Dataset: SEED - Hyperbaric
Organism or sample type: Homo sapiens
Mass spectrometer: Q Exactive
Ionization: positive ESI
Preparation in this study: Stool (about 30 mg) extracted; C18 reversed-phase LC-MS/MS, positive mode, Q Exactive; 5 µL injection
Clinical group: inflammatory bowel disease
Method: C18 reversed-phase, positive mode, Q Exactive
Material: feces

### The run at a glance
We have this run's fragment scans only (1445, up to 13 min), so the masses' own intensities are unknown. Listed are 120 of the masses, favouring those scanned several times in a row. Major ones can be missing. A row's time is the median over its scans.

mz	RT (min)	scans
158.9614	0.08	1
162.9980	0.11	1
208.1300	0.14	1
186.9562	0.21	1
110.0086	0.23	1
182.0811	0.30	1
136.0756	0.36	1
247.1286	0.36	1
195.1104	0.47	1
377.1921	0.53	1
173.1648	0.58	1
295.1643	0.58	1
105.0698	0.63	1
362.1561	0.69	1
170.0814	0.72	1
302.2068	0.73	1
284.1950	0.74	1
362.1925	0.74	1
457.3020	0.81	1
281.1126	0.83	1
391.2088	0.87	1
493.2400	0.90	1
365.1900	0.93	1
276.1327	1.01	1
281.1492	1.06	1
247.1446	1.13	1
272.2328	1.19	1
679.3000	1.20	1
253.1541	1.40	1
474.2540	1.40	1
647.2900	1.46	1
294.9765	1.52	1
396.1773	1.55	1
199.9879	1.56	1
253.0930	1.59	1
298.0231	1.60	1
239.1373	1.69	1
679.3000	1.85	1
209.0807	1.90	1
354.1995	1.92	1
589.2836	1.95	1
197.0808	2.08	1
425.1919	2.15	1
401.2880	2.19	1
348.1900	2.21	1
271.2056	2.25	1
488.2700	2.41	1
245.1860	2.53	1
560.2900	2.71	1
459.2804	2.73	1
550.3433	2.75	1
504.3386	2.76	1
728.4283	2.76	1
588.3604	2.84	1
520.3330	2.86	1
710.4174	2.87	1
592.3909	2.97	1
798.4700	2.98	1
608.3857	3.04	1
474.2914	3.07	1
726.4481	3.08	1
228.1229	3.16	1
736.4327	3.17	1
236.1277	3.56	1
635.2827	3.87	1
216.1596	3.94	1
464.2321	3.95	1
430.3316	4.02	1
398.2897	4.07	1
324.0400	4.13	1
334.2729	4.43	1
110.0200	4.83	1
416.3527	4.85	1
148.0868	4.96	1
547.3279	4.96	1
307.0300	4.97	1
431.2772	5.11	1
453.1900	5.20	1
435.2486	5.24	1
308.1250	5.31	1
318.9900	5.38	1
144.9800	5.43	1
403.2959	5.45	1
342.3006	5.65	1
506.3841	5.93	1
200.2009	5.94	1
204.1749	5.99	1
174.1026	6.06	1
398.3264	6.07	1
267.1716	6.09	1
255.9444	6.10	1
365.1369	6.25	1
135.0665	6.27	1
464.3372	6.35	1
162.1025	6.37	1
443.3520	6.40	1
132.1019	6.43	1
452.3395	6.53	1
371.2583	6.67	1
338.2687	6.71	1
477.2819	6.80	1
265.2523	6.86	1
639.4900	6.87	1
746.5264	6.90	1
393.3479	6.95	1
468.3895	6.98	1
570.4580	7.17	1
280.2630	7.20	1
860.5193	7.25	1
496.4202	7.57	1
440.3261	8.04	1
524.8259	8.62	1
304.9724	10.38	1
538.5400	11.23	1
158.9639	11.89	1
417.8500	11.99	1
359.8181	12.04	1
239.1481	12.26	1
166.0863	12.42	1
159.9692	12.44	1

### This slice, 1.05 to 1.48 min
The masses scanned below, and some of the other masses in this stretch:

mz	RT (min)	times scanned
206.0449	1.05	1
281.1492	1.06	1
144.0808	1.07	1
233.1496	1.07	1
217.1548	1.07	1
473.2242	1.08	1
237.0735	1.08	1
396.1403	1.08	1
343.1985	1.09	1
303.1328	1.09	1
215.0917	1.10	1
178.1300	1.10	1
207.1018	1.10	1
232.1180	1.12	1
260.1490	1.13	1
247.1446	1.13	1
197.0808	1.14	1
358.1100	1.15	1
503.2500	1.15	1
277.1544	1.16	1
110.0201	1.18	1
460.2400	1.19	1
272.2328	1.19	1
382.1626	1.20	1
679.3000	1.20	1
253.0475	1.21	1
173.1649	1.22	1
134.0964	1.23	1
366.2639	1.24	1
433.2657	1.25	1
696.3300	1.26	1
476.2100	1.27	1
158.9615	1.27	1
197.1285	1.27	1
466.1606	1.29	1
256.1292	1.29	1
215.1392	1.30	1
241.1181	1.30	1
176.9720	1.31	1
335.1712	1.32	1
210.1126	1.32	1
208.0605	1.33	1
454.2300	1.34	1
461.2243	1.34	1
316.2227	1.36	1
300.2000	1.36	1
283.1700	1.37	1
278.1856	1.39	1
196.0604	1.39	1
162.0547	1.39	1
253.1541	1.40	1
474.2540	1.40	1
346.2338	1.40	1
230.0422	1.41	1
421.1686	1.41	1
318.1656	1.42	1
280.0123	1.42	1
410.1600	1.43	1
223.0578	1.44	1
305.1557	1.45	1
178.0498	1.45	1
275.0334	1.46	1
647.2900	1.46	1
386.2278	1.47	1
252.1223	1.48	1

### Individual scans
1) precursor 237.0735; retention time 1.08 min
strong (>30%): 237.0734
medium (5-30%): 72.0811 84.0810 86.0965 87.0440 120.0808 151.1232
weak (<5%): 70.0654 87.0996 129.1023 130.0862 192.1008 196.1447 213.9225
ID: By mass alone: 130.0862 C6H12NO2+, 129.1023 C6H13N2O+, 87.0440 C4H7O2+, 86.0965 C5H12N+, 84.0810 C5H10N+, 72.0811 C4H10N+, 70.0654 C4H8N+.

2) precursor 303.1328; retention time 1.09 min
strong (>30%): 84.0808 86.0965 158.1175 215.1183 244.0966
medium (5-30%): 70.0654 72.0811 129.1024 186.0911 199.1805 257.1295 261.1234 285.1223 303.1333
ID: Losses from the precursor: H2O to 285.1223, C2H2O to 261.1234. Ranked ion formulas (unconfirmed): C16H19N2O4+, score 0.78. If right, neutral C16H18N2O4, [M+H]+. If C16H19N2O4+: assigned product ions: 285.1223 C16H17N2O3+, 261.1234 C14H17N2O3+, 257.1295 C15H17N2O2+, 244.0966 C14H14NO3+, 215.1183 C13H15N2O+, 186.0911 C12H12NO+, 129.1024 C6H13N2O+, 86.0965 C5H12N+, 84.0808 C5H10N+, 72.0811 C4H10N+, 70.0654 C4H8N+.

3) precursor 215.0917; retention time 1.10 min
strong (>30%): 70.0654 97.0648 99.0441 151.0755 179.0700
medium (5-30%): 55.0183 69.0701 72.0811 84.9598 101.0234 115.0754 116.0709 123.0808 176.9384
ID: Losses from the precursor: 2 H2O to 179.0700, CH2O2 + H2O to 151.0755. By mass alone: 123.0808 C8H11O+, 115.0754 C6H11O2+, 101.0234 C4H5O3+, 99.0441 C5H7O2+, 97.0648 C6H9O+, 72.0811 C4H10N+, 70.0654 C4H8N+, 69.0701 C5H9+, 55.0183 C3H3O+.

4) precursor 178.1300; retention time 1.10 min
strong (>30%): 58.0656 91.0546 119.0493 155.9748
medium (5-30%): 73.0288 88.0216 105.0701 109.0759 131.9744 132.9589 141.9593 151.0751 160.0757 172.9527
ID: By mass alone: 58.0656 C3H8N+.

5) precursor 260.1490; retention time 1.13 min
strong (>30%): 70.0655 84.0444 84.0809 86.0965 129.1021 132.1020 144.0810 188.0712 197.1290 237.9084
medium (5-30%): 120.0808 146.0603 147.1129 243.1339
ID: Best ion formula, uncertain: C12H22NO5+. Confidence 0.63. Class: Carboxylic acids and derivatives.
Peak assignments: 146.0603 C9H8NO+ | 144.0810 C10H10N+ | 132.1020 C6H14NO2+ (loss of C6H8O3) | 120.0808 C8H10N+ | 86.0965 C5H12N+ (loss of C7H10O5) | 84.0809 C5H10N+ (loss of C7H12O5) | 84.0444 C4H6NO+ (loss of C8H16O4) | 70.0655 C4H8N+ (loss of C8H14O5)

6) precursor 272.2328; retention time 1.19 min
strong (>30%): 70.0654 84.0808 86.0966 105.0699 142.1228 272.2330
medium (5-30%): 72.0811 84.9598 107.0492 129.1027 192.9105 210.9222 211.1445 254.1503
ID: Best ion formula, uncertain: C14H30N3O2+. Confidence 0.57.
Peak assignments: 272.2330 precursor | 142.1228 C8H16NO+ (loss of C6H14N2O) | 129.1027 C6H13N2O+ (loss of C8H17NO) | 107.0492 C7H7O+ | 105.0699 C8H9+ | 86.0966 C5H12N+ (loss of C9H18N2O2) | 84.0808 C5H10N+ (loss of C9H20N2O2) | 72.0811 C4H10N+ | 70.0654 C4H8N+

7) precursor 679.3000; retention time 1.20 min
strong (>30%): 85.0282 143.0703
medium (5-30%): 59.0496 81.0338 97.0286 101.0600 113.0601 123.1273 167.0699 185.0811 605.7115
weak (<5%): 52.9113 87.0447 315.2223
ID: Best ion formula, uncertain: C27H51O19+. Another ion of the same compound would help confirm this. Confidence 0.69.
Peak assignments: 185.0811 C9H13O4+ | 167.0699 C9H11O3+ | 143.0703 C7H11O3+ | 113.0601 C6H9O2+ | 101.0600 C5H9O2+ | 97.0286 C5H5O2+ | 87.0447 C4H7O2+ | 85.0282 C4H5O2+ | 81.0338 C5H5O+ | 59.0496 C3H7O+

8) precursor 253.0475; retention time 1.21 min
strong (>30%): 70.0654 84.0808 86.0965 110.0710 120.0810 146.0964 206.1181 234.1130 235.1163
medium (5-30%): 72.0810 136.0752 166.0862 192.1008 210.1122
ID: By mass alone: 120.0810 C8H10N+, 110.0710 C5H8N3+, 86.0965 C5H12N+, 84.0808 C5H10N+, 72.0810 C4H10N+, 70.0654 C4H8N+.

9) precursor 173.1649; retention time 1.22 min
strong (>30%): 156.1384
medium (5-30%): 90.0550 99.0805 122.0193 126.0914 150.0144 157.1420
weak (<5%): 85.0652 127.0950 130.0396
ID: C9H21N2O+; most likely C9H20N2O as [M+H]+. No structure assigned. Confidence 0.83.
Peak assignments: 156.1384 C9H18NO+ (loss of NH3) | 99.0805 C6H11O+ (loss of C3H10N2) | 85.0652 C5H9O+ (loss of C4H12N2)
Structure candidates for C9H20N2O [M+H]+, most likely first: N-(3-aminopropyl)hexanamide, CCCCCC(=O)NCCCN (in silico): 13% | N-(3-aminopropyl)-2,3-dimethylbutanamide, CC(C)C(C)C(=O)NCCCN: 5% | N-(3-aminopropyl)-3-methylpentanamide, CCC(C)CC(=O)NCCCN: 3% | something else: 79%

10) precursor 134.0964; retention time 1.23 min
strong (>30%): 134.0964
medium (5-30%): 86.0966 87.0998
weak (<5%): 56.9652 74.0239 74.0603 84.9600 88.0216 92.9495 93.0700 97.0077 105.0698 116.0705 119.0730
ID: Best ion formula, uncertain: C9H12N+.

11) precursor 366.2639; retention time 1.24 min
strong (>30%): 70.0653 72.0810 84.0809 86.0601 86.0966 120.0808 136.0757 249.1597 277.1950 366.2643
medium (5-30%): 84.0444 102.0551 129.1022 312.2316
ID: Best ion formula, uncertain: C21H36NO4+. The call may need more than this one scan. Confidence 0.78.
Peak assignments: 366.2643 precursor | 312.2316 C21H30NO+ (loss of 3 H2O) | 277.1950 C21H25+ | 136.0757 C8H10NO+ | 120.0808 C8H10N+ | 102.0551 C4H8NO2+ | 86.0966 C5H12N+ | 86.0601 C4H8NO+ | 84.0809 C5H10N+ | 84.0444 C4H6NO+ | 72.0810 C4H10N+ | 70.0653 C4H8N+

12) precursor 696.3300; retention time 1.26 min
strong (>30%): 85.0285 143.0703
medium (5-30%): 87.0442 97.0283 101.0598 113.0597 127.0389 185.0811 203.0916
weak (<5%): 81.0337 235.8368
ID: C27H54NO19+; most likely C27H50O19 as [M+NH4]+. No structure assigned. Confidence 0.78.
Peak assignments: 203.0916 C9H15O5+ | 185.0811 C9H13O4+ | 143.0703 C7H11O3+ | 127.0389 C6H7O3+ | 113.0597 C6H9O2+ | 101.0598 C5H9O2+ | 97.0283 C5H5O2+ | 87.0442 C4H7O2+ | 85.0285 C4H5O2+ | 81.0337 C5H5O+

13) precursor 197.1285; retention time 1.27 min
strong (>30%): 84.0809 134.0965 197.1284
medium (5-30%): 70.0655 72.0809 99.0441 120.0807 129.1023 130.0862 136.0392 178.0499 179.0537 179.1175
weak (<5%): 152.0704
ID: Composition C10H17N2O2+; not identified further. Confidence 0.93.
Peak assignments: 197.1284 precursor | 179.1175 C10H15N2O+ (loss of H2O) | 152.0704 C8H10NO2+ (loss of C2H7N) | 134.0965 C9H12N+ (loss of CH5NO2) | 130.0862 C6H12NO2+ (loss of C4H5N) | 129.1023 C6H13N2O+ (loss of C4H4O) | 120.0807 C8H10N+ (loss of C2H7NO2) | 99.0441 C5H7O2+ (loss of C5H10N2) | 84.0809 C5H10N+ (loss of C5H7NO2) | 72.0809 C4H10N+ (loss of C6H7NO2) | 70.0655 C4H8N+ (loss of C6H9NO2)
Structure candidates, most likely first: alpha-Amino-1H-pyrrole-1-hexanoic acid, NC(CCCCn1cccc1)C(=O)O as [M+H]+: 9% | N-Methylphenylalanine, CNC(Cc1ccccc1)C(=O)O as [M+NH4]+: 5% | something else: 86%

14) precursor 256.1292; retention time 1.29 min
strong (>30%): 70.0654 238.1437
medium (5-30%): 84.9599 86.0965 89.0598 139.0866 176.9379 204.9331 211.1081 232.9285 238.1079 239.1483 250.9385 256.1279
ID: Best ion formula, uncertain: C11H18N3O4+. Confidence 0.66.
Peak assignments: 256.1279 precursor | 211.1081 C10H15N2O3+ (loss of CH3NO) | 139.0866 C7H11N2O+ (loss of C4H7NO3) | 89.0598 C4H9O2+ (loss of C7H9N3O2) | 86.0965 C5H12N+ (loss of C6H6N2O4) | 70.0654 C4H8N+ (loss of C7H10N2O4)

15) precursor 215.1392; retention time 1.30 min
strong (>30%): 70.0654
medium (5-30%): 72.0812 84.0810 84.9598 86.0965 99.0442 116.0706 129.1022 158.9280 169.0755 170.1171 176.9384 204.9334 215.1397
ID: C10H19N2O3+; most likely C10H18N2O3 as [M+H]+. No structure assigned. Confidence 0.92.
Peak assignments: 215.1397 precursor | 170.1171 C9H16NO2+ (loss of CH3NO) | 129.1022 C6H13N2O+ (loss of C4H6O2) | 116.0706 C5H10NO2+ (loss of C5H9NO) | 99.0442 C5H7O2+ (loss of C5H12N2O) | 86.0965 C5H12N+ (loss of C5H7NO3) | 84.0810 C5H10N+ (loss of C5H9NO3) | 72.0812 C4H10N+ (loss of C6H9NO3) | 70.0654 C4H8N+ (loss of C6H11NO3)
Structure candidates for C10H18N2O3 [M+H]+, most likely first: H-Pro-Val-OH, CC(C)C(NC(=O)C1CCCN1)C(=O)O: 22% | something else: 78%

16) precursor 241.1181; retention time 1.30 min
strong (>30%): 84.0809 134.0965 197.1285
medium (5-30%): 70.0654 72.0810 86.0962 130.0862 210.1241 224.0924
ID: C11H17N2O4+; most likely C11H16N2O4 as [M+H]+. No structure assigned. Confidence 0.88.
Peak assignments: 224.0924 C11H14NO4+ (loss of NH3) | 197.1285 C10H17N2O2+ (loss of CO2) | 134.0965 C9H12N+ (loss of C2H5NO4) | 130.0862 C6H12NO2+ (loss of C5H5NO2) | 86.0962 C5H12N+ (loss of C6H5NO4) | 84.0809 C5H10N+ (loss of C6H7NO4) | 72.0810 C4H10N+ (loss of C7H7NO4) | 70.0654 C4H8N+ (loss of C7H9NO4)
Structure candidates for C11H16N2O4 [M+H]+, most likely first: NC(CCCCn1cccc1C(=O)O)C(=O)O (in silico): 12% | something else: 88%

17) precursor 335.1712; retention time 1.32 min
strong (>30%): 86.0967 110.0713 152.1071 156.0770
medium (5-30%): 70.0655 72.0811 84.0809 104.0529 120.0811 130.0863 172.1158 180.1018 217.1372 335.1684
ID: C16H23N4O4+; most likely C16H22N4O4 as [M+H]+. No structure assigned. Confidence 0.76. Class: Carboxylic acids and derivatives.
Peak assignments: 335.1684 precursor | 180.1018 C10H14NO2+ (loss of C6H9N3O2) | 156.0770 C6H10N3O2+ (loss of C10H13NO2) | 152.1071 C9H14NO+ (loss of C7H9N3O3) | 130.0863 C6H12NO2+ | 120.0811 C8H10N+ | 110.0713 C5H8N3+ | 86.0967 C5H12N+ | 84.0809 C5H10N+ | 72.0811 C4H10N+ | 70.0655 C4H8N+
Structure candidates for C16H22N4O4 [M+H]+, most likely first: CCC=CC(=O)N1CCCC1C(=O)NC(Cc1cnc[nH]1)C(=O)O (in silico): 10% | something else: 90%

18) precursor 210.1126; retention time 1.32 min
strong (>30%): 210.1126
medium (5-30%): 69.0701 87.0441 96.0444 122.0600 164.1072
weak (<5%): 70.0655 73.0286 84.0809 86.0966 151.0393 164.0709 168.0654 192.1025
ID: C11H16NO3+; most likely C11H15NO3 as [M+H]+. No structure assigned. Confidence 0.70.
Peak assignments: 210.1126 precursor | 192.1025 C11H14NO2+ (loss of H2O) | 168.0654 C8H10NO3+ (loss of C3H6) | 164.1072 C10H14NO+ (loss of CH2O2) | 164.0709 C9H10NO2+ (loss of C2H6O) | 151.0393 C8H7O3+ (loss of C3H9N) | 122.0600 C7H8NO+ (loss of C4H8O2) | 96.0444 C5H6NO+ (loss of C6H10O2) | 87.0441 C4H7O2+ (loss of C7H9NO) | 86.0966 C5H12N+ (loss of C6H4O3) | 84.0809 C5H10N+ (loss of C6H6O3) | 73.0286 C3H5O2+ (loss of C8H11NO) | 70.0655 C4H8N+ (loss of C7H8O3) | 69.0701 C5H9+ (loss of C6H7NO3)
Structure candidates for C11H15NO3 [M+H]+, most likely first: 2-(3-hydroxypyridin-1-ium-1-yl)-4-methylpentanoate, CC(C)CC(C(=O)[O-])[n+]1cccc(O)c1: 10% | CCC(C)C(C(=O)O)n1ccccc1=O (in silico): 6% | 4-methyl-2-(2-oxo-1-pyridinyl)pentanoic acid, CC(C)CC(C(=O)O)n1ccccc1=O: 3% | something else: 81%

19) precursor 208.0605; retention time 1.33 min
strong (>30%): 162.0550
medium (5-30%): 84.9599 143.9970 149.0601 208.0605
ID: C10H10NO4+; most likely C10H9NO4 as [M+H]+. No structure assigned. Confidence 0.91.
Peak assignments: 208.0605 precursor | 162.0550 C9H8NO2+ (loss of CH2O2) | 149.0601 C9H9O2+ (loss of CHNO2)

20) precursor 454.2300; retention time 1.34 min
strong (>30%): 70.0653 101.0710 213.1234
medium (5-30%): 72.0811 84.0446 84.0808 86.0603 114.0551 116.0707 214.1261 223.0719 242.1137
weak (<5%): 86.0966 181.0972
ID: Composition C20H32N5O7+; not identified further. Confidence 0.98.
Peak assignments: 242.1137 C10H16N3O4+ | 223.0719 C10H11N2O4+ | 213.1234 C10H17N2O3+ | 181.0972 C9H13N2O2+ | 116.0707 C5H10NO2+ | 114.0551 C5H8NO2+ | 101.0710 C4H9N2O+ | 86.0966 C5H12N+ | 86.0603 C4H8NO+ | 84.0808 C5H10N+ | 84.0446 C4H6NO+ | 72.0811 C4H10N+ | 70.0653 C4H8N+

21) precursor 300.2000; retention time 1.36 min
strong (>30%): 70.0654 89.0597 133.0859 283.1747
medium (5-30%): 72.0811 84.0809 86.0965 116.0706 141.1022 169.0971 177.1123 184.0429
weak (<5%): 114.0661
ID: Composition C12H30NO7+; not identified further. Confidence 1.00.
Peak assignments: 283.1747 C12H27O7+ (loss of NH3) | 133.0859 C6H13O3+ | 89.0597 C4H9O2+

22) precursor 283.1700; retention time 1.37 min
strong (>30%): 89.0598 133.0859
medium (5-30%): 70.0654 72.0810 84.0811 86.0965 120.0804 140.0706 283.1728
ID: By mass alone: 133.0859 C6H13O3+, 89.0598 C4H9O2+, 86.0965 C5H12N+, 84.0811 C5H10N+, 72.0810 C4H10N+, 70.0654 C4H8N+.

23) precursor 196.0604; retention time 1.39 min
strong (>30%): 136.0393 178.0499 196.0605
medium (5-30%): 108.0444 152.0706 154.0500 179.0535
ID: C9H10NO4+; most likely C9H9NO4 as [M+H]+. No structure assigned. Confidence 0.97.
Peak assignments: 196.0605 precursor | 178.0499 C9H8NO3+ (loss of H2O) | 154.0500 C7H8NO3+ (loss of C2H2O) | 152.0706 C8H10NO2+ (loss of CO2) | 136.0393 C7H6NO2+ (loss of C2H4O2) | 108.0444 C6H6NO+ (loss of C3H4O3)

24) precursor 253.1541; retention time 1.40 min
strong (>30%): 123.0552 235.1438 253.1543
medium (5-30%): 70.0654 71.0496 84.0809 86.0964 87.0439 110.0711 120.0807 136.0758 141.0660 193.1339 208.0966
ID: Best ion formula, uncertain: C13H21N2O3+. Confidence 0.55.
Peak assignments: 253.1543 precursor | 235.1438 C13H19N2O2+ (loss of H2O) | 208.0966 C11H14NO3+ (loss of C2H7N) | 193.1339 C11H17N2O+ (loss of C2H4O2) | 141.0660 C6H9N2O2+ (loss of C7H12O) | 136.0758 C8H10NO+ (loss of C5H11NO2) | 123.0552 C6H7N2O+ (loss of C7H14O2) | 120.0807 C8H10N+ (loss of C5H11NO3) | 87.0439 C4H7O2+ (loss of C9H14N2O) | 86.0964 C5H12N+ (loss of C8H9NO3) | 84.0809 C5H10N+ (loss of C8H11NO3) | 71.0496 C4H7O+ (loss of C9H14N2O2) | 70.0654 C4H8N+ (loss of C9H13NO3)

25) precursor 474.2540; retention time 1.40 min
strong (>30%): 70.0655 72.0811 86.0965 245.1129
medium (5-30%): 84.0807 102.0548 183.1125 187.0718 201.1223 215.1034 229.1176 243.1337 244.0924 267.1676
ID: Best ion formula, uncertain: C20H36N5O8+. A better scan would help confirm this. Confidence 0.68.
Peak assignments: 245.1129 C10H17N2O5+ | 244.0924 C9H14N3O5+ | 243.1337 C11H19N2O4+ | 229.1176 C10H17N2O4+ | 215.1034 C9H15N2O4+ | 187.0718 C7H11N2O4+ | 183.1125 C9H15N2O2+ | 102.0548 C4H8NO2+ | 86.0965 C5H12N+ | 84.0807 C5H10N+ | 72.0811 C4H10N+ | 70.0655 C4H8N+

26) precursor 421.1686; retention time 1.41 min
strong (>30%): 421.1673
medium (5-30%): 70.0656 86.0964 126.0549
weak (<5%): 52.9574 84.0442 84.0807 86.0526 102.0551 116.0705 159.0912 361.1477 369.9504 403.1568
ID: Losses from the precursor: H2O to 403.1568, C2H4O2 to 361.1477. By mass alone: 159.0912 C10H11N2+, 116.0705 C5H10NO2+, 102.0551 C4H8NO2+, 86.0964 C5H12N+, 84.0807 C5H10N+, 84.0442 C4H6NO+, 70.0656 C4H8N+. Ranked ion formulas (unconfirmed): C22H27ClFN2O3+, score 0.35.

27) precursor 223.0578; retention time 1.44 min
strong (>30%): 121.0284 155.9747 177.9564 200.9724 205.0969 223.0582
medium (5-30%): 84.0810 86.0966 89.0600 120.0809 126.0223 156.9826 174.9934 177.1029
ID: By mass alone: 89.0600 C4H9O2+.

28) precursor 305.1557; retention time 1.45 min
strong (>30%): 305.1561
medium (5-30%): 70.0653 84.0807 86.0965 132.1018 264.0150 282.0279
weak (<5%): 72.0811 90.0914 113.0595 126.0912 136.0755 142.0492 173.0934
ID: By mass alone: 90.0914 C4H12NO+, 86.0965 C5H12N+, 84.0807 C5H10N+, 72.0811 C4H10N+, 70.0653 C4H8N+.

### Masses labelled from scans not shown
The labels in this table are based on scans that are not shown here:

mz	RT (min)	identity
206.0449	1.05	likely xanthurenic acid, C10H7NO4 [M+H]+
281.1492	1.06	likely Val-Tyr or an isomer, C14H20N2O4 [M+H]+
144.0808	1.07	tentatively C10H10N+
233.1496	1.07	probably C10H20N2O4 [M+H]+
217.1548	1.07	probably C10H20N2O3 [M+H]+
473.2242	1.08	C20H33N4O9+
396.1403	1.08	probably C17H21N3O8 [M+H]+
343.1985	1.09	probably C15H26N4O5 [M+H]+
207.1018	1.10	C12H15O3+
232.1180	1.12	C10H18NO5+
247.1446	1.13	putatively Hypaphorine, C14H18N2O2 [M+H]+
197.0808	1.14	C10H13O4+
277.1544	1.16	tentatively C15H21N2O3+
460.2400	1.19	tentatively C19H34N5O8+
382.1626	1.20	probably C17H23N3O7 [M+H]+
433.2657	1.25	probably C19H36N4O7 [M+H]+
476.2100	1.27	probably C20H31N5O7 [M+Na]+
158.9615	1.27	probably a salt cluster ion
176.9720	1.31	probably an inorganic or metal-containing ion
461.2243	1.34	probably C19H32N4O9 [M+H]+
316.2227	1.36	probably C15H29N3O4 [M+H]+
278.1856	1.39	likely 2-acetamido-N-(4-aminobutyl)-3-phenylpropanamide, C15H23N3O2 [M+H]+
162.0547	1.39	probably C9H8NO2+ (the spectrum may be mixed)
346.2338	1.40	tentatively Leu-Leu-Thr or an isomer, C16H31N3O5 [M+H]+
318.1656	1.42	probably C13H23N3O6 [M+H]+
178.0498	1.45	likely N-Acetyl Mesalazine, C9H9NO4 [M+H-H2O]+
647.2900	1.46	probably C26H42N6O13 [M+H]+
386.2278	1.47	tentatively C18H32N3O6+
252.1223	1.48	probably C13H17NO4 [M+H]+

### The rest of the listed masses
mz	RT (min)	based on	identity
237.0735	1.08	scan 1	unlabelled
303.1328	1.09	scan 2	unlabelled
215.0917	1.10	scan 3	unlabelled
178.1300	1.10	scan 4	unlabelled
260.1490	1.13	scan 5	tentatively C12H22NO5+
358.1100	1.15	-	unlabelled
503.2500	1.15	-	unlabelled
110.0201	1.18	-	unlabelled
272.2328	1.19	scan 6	tentatively C14H30N3O2+
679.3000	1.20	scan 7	tentatively C27H51O19+
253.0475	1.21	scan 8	unlabelled
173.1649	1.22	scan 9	probably C9H20N2O [M+H]+
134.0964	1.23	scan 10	tentatively C9H12N+
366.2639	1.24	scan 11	tentatively C21H36NO4+
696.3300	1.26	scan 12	probably C27H50O19 [M+NH4]+
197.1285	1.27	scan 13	C10H17N2O2+
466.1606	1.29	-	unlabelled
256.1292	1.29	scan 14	tentatively C11H18N3O4+
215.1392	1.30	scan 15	probably C10H18N2O3 [M+H]+
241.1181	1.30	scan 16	probably C11H16N2O4 [M+H]+
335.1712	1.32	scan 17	probably C16H22N4O4 [M+H]+
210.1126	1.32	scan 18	probably C11H15NO3 [M+H]+
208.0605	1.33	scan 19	probably C10H9NO4 [M+H]+
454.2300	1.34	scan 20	C20H32N5O7+
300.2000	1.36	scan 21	C12H30NO7+
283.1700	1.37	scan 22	unlabelled
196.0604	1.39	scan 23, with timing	probably [M+H]+ of the molecule that gives 178.0498 (likely N-Acetyl Mesalazine)
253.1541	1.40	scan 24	tentatively C13H21N2O3+
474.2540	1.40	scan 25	tentatively C20H36N5O8+
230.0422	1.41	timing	probably [M+Na]+ of the molecule that gives 208.0605 (C10H9NO4)
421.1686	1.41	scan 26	unlabelled
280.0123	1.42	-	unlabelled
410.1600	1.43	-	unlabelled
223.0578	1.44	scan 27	unlabelled
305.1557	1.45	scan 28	unlabelled
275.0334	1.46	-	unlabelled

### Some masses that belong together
- At 1.33 min, 2 masses probably come from one molecule, C10H9NO4: 208.0605 [M+H]+ and 230.0422 [M+Na]+.
- At 1.45 min, 2 masses probably come from one molecule, likely N-Acetyl Mesalazine (C9H9NO4): 178.0498 [M+H-H2O]+ and 196.0604 [M+H]+.